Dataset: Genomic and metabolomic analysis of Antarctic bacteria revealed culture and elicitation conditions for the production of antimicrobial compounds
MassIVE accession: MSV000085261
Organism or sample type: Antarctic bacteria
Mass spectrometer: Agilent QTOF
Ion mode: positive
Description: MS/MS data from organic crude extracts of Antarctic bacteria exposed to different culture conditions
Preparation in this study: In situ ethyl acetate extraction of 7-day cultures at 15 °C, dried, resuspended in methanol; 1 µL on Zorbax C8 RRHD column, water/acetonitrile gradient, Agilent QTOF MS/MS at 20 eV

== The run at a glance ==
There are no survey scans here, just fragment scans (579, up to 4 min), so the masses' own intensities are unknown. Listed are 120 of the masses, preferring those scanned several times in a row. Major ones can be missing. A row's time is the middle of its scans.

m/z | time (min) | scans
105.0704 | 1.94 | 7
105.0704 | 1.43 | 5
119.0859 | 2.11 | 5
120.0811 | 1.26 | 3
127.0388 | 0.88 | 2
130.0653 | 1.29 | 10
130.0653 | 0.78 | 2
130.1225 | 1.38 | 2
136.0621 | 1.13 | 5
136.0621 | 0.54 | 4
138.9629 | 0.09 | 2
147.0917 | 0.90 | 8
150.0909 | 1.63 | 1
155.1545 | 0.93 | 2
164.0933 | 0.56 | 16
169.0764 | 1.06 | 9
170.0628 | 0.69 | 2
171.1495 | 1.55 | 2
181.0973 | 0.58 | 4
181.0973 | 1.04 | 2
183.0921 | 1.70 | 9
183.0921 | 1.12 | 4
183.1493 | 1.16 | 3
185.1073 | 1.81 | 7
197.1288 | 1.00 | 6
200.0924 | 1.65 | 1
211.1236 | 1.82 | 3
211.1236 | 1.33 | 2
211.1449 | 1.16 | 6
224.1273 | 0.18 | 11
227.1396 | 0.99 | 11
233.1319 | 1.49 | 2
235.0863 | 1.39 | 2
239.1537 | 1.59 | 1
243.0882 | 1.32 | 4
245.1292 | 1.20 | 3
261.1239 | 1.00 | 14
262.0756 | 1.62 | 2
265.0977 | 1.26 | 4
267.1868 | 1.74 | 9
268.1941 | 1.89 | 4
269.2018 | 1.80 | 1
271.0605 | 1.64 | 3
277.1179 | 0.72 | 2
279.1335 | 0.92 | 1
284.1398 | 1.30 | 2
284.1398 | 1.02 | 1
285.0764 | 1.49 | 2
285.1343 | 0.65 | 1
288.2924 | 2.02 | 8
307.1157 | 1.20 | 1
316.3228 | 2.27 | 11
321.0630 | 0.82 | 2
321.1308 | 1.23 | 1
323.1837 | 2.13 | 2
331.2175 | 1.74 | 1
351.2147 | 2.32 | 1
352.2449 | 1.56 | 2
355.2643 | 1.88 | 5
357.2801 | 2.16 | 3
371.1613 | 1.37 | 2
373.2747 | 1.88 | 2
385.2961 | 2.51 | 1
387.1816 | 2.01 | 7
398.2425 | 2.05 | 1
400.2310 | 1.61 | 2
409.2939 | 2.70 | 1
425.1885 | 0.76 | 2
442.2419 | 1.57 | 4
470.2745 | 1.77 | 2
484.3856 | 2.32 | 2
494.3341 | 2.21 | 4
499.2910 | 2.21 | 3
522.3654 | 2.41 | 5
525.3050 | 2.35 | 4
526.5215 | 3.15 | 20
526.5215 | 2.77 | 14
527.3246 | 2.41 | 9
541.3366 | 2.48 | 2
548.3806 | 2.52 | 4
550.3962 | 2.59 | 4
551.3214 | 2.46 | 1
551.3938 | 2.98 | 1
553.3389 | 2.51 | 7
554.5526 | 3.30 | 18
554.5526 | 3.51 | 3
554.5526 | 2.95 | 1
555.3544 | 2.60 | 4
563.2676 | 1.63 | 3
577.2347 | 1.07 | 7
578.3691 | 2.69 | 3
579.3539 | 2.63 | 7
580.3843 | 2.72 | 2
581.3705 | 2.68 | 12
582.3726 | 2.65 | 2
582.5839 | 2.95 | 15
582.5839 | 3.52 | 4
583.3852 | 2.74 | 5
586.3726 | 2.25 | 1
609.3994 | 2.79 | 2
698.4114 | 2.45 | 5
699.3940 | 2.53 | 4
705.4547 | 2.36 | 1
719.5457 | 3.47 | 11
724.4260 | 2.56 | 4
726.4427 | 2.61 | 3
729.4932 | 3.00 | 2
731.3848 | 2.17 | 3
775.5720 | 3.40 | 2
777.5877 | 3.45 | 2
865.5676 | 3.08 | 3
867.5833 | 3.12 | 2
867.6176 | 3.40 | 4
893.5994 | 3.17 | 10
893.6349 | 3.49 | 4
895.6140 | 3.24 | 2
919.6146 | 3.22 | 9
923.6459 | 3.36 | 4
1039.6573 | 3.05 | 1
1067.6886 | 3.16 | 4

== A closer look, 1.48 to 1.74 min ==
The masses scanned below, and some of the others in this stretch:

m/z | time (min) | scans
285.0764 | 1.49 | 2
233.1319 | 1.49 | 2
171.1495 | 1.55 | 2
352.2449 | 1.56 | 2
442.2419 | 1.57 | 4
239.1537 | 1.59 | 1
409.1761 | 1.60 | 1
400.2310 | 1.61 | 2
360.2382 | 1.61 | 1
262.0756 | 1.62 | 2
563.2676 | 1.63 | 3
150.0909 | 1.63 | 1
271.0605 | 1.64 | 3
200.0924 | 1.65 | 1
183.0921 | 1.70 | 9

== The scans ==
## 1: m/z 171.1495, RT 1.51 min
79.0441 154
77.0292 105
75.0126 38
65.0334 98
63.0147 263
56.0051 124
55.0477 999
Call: Tentative composition C9H19N2O+. A better scan would help confirm this. Some main peaks are unassigned, so the spectrum may be mixed.

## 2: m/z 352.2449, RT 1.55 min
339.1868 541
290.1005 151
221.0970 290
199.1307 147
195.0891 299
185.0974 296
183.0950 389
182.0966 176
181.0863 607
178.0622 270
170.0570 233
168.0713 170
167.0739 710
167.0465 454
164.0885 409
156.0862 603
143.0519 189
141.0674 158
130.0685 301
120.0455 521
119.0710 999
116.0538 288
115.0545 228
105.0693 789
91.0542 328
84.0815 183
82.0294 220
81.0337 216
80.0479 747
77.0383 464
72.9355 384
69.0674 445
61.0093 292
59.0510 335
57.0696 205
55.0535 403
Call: By mass alone: 115.0545 C9H7+, 91.0542 C7H7+, 84.0815 C5H10N+, 82.0294 C4H4NO+, 57.0696 C4H9+, 55.0535 C4H7+. Often a marker: 91.0542 (benzyl or tropylium), 84.0815 (lysine or pipecolate immonium); isomers are possible.

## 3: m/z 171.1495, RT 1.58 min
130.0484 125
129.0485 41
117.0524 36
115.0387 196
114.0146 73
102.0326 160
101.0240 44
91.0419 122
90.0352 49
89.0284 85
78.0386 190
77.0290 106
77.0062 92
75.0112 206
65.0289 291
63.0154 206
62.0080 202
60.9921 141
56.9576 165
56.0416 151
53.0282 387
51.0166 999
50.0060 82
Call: Tentative composition C9H19N2O+. A better scan would help confirm this. Some main peaks are unassigned, so the spectrum may be mixed.

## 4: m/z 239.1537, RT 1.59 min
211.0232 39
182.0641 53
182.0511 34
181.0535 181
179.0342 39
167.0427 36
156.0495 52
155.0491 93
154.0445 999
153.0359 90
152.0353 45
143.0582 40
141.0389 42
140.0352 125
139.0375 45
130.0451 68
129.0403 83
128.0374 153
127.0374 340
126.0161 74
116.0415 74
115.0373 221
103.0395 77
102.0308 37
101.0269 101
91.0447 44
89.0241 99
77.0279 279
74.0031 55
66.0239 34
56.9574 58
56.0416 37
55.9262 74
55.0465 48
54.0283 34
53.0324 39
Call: Tentative composition C16H19N2+. A better scan would help confirm this. Some main peaks are unassigned, so the spectrum may be mixed.

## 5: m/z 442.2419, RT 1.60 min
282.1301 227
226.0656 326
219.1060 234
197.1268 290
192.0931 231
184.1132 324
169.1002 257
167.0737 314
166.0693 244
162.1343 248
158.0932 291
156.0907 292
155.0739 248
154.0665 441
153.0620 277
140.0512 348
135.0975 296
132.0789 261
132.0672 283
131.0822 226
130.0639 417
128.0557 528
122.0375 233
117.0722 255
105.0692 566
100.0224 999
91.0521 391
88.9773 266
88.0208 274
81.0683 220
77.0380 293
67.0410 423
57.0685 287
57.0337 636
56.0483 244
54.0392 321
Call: By mass alone: 57.0685 C4H9+, 57.0337 C3H5O+, 56.0483 C3H6N+.

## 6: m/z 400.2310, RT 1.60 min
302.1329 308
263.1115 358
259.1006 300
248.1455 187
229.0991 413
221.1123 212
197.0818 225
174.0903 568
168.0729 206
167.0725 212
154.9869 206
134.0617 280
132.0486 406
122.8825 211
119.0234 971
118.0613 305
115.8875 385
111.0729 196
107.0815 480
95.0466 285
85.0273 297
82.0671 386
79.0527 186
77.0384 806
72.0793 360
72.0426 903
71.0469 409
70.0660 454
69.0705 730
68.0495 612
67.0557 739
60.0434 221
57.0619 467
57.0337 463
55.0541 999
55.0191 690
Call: Tentative composition C20H34NO7+.
Peaks:
  55.0191 C3H3O+
  55.0541 C4H7+
  57.0337 C3H5O+
  60.0434 C2H6NO+
  68.0495 C4H6N+
  69.0705 C5H9+
  70.0660 C4H8N+
  72.0426 C3H6NO+
  72.0793 C4H10N+
  77.0384 C6H5+
  79.0527 C6H7+
  85.0273 C4H5O2+
  174.0903 C11H12NO+
  197.0818 C10H13O4+
  263.1115 C11H19O7+

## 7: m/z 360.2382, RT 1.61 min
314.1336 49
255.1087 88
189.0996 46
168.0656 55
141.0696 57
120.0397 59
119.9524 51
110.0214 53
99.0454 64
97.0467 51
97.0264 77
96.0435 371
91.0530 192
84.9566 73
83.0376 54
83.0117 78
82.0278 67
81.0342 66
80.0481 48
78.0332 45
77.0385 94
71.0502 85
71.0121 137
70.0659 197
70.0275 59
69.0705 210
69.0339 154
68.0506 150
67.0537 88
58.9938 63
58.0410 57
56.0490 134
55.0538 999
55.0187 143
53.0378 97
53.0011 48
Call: Candidate ion formulas, none certain: C18H34NO6+, score 0.45. By mass alone: 141.0696 C11H9+, 77.0385 C6H5+, 71.0502 C4H7O+, 71.0121 C3H3O2+, 70.0659 C4H8N+, 70.0275 C3H4NO+, 69.0705 C5H9+, 68.0506 C4H6N+, 56.0490 C3H6N+, 55.0538 C4H7+, 55.0187 C3H3O+. Often a marker: 70.0659 (proline immonium); isomers are possible.

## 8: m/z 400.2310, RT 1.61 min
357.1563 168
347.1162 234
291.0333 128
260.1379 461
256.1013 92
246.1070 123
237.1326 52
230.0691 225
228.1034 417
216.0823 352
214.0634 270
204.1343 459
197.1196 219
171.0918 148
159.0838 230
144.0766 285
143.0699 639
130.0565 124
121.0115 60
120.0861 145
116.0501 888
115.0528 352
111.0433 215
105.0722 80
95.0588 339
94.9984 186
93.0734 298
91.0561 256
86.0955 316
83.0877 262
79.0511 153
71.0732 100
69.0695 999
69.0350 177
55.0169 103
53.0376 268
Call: By mass alone: 86.0955 C5H12N+, 69.0695 C5H9+, 55.0169 C3H3O+. Often a marker: 86.0955 (leucine or isoleucine immonium); isomers are possible.

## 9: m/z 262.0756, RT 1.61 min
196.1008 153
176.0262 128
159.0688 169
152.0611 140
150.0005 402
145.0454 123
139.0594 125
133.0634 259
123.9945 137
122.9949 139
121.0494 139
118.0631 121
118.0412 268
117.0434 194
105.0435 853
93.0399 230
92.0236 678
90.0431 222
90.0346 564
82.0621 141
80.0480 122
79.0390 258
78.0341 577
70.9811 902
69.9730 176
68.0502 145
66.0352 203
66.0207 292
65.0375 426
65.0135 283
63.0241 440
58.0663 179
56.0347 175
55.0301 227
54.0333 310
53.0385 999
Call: By mass alone: 78.0341 C5H4N+, 68.0502 C4H6N+, 66.0352 C4H4N+, 58.0663 C3H8N+, 55.0301 C2H3N2+, 54.0333 C3H4N+.

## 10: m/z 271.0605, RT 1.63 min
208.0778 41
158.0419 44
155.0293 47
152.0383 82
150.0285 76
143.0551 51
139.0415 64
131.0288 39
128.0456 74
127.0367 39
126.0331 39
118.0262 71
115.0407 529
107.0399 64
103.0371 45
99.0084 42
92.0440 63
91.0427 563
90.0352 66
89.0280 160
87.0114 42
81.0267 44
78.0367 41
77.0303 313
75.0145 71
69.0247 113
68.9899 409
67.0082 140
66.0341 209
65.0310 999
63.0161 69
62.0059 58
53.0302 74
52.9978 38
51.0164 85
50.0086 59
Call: Ion formula C15H11O5+; adduct and structure open. A better scan would help confirm this. Some main peaks are unassigned, so the spectrum may be mixed.

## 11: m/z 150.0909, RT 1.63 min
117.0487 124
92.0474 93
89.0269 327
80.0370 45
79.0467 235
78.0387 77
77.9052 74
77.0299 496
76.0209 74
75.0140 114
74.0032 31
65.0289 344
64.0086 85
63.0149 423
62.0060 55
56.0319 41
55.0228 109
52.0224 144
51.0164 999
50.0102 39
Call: Tentative composition C9H12NO+. A better scan would help confirm this. Some main peaks are unassigned, so the spectrum may be mixed.

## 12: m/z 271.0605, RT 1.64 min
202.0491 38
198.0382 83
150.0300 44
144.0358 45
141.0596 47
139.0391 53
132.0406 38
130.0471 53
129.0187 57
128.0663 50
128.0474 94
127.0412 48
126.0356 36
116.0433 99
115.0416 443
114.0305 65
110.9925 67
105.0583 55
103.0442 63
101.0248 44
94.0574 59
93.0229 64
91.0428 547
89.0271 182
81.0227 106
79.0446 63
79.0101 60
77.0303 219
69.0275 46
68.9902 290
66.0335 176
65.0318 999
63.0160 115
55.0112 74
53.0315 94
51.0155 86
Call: Ion formula C15H11O5+; adduct and structure open. A better scan would help confirm this. Some main peaks are unassigned, so the spectrum may be mixed.

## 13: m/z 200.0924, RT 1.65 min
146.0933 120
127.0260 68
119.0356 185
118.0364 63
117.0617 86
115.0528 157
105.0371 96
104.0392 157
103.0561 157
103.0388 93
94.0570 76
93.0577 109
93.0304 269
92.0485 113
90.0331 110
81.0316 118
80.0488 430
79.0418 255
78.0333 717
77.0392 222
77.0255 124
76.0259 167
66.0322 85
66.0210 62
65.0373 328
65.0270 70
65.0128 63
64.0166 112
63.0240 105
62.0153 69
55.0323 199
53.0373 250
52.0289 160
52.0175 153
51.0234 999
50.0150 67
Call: Candidate ion formulas, none certain: C9H14NO4+, score 0.17. By mass alone: 103.0388 C4H7O3+, 52.0175 C3H2N+, 51.0234 C4H3+.

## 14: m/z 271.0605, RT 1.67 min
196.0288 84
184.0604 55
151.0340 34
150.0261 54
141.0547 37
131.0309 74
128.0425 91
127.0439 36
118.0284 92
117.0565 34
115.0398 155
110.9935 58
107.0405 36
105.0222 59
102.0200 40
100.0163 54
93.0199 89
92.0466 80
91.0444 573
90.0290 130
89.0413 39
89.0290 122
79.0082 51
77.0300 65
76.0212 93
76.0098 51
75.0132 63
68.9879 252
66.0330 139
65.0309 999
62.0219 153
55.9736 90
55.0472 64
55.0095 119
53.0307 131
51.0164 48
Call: Ion formula C15H11O5+; adduct and structure open. A better scan would help confirm this. Some main peaks are unassigned, so the spectrum may be mixed.

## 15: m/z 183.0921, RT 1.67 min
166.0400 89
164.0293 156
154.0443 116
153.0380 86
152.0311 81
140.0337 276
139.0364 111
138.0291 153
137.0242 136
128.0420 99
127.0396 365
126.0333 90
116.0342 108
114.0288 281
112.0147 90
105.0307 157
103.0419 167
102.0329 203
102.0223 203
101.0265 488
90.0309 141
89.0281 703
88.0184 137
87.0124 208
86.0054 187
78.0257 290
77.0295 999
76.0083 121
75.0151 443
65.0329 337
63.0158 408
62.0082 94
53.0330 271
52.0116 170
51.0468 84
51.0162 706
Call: Ion formula C12H11N2+; adduct and structure open. A better scan would help confirm this. Some main peaks are unassigned, so the spectrum may be mixed.

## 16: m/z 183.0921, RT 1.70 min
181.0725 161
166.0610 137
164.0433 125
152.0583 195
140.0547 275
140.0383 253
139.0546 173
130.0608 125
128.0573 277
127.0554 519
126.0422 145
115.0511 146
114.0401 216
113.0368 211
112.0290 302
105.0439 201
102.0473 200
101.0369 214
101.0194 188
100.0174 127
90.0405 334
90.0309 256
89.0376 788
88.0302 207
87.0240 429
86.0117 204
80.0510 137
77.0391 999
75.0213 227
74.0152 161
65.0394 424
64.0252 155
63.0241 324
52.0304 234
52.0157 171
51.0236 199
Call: Ion C12H11N2+, likely [M+H]+ of C12H10N2; structure open. A better scan would help confirm this.
Peaks:
  51.0236 C4H3+
  63.0241 C5H3+
  65.0394 C5H5+
  77.0391 C6H5+
  89.0376 C7H5+ (C5H6N2 lost)
  101.0369 C8H5+ (C4H6N2 lost)
  105.0439 C6H5N2+ (C6H6 lost)
  113.0368 C9H5+ (C3H6N2 lost)
  127.0554 C10H7+ (C2H4N2 lost)
  139.0546 C11H7+ (CH4N2 lost)

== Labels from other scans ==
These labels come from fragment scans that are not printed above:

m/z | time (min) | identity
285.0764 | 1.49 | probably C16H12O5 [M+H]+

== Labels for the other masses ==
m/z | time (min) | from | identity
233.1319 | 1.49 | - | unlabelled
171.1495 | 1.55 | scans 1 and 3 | tentatively C9H19N2O+ (the spectrum may be mixed)
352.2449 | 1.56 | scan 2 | unlabelled
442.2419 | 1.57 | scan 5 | unlabelled
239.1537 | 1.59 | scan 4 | tentatively C16H19N2+ (the spectrum may be mixed)
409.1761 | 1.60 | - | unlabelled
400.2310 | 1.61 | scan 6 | tentatively C20H34NO7+
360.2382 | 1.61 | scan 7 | unlabelled
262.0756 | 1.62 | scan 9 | unlabelled
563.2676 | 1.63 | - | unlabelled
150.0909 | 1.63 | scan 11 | tentatively C9H12NO+ (the spectrum may be mixed)
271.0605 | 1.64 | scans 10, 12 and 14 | probably C15H11O5+ (the spectrum may be mixed)
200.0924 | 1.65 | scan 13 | unlabelled
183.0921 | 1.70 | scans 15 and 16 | probably C12H10N2 [M+H]+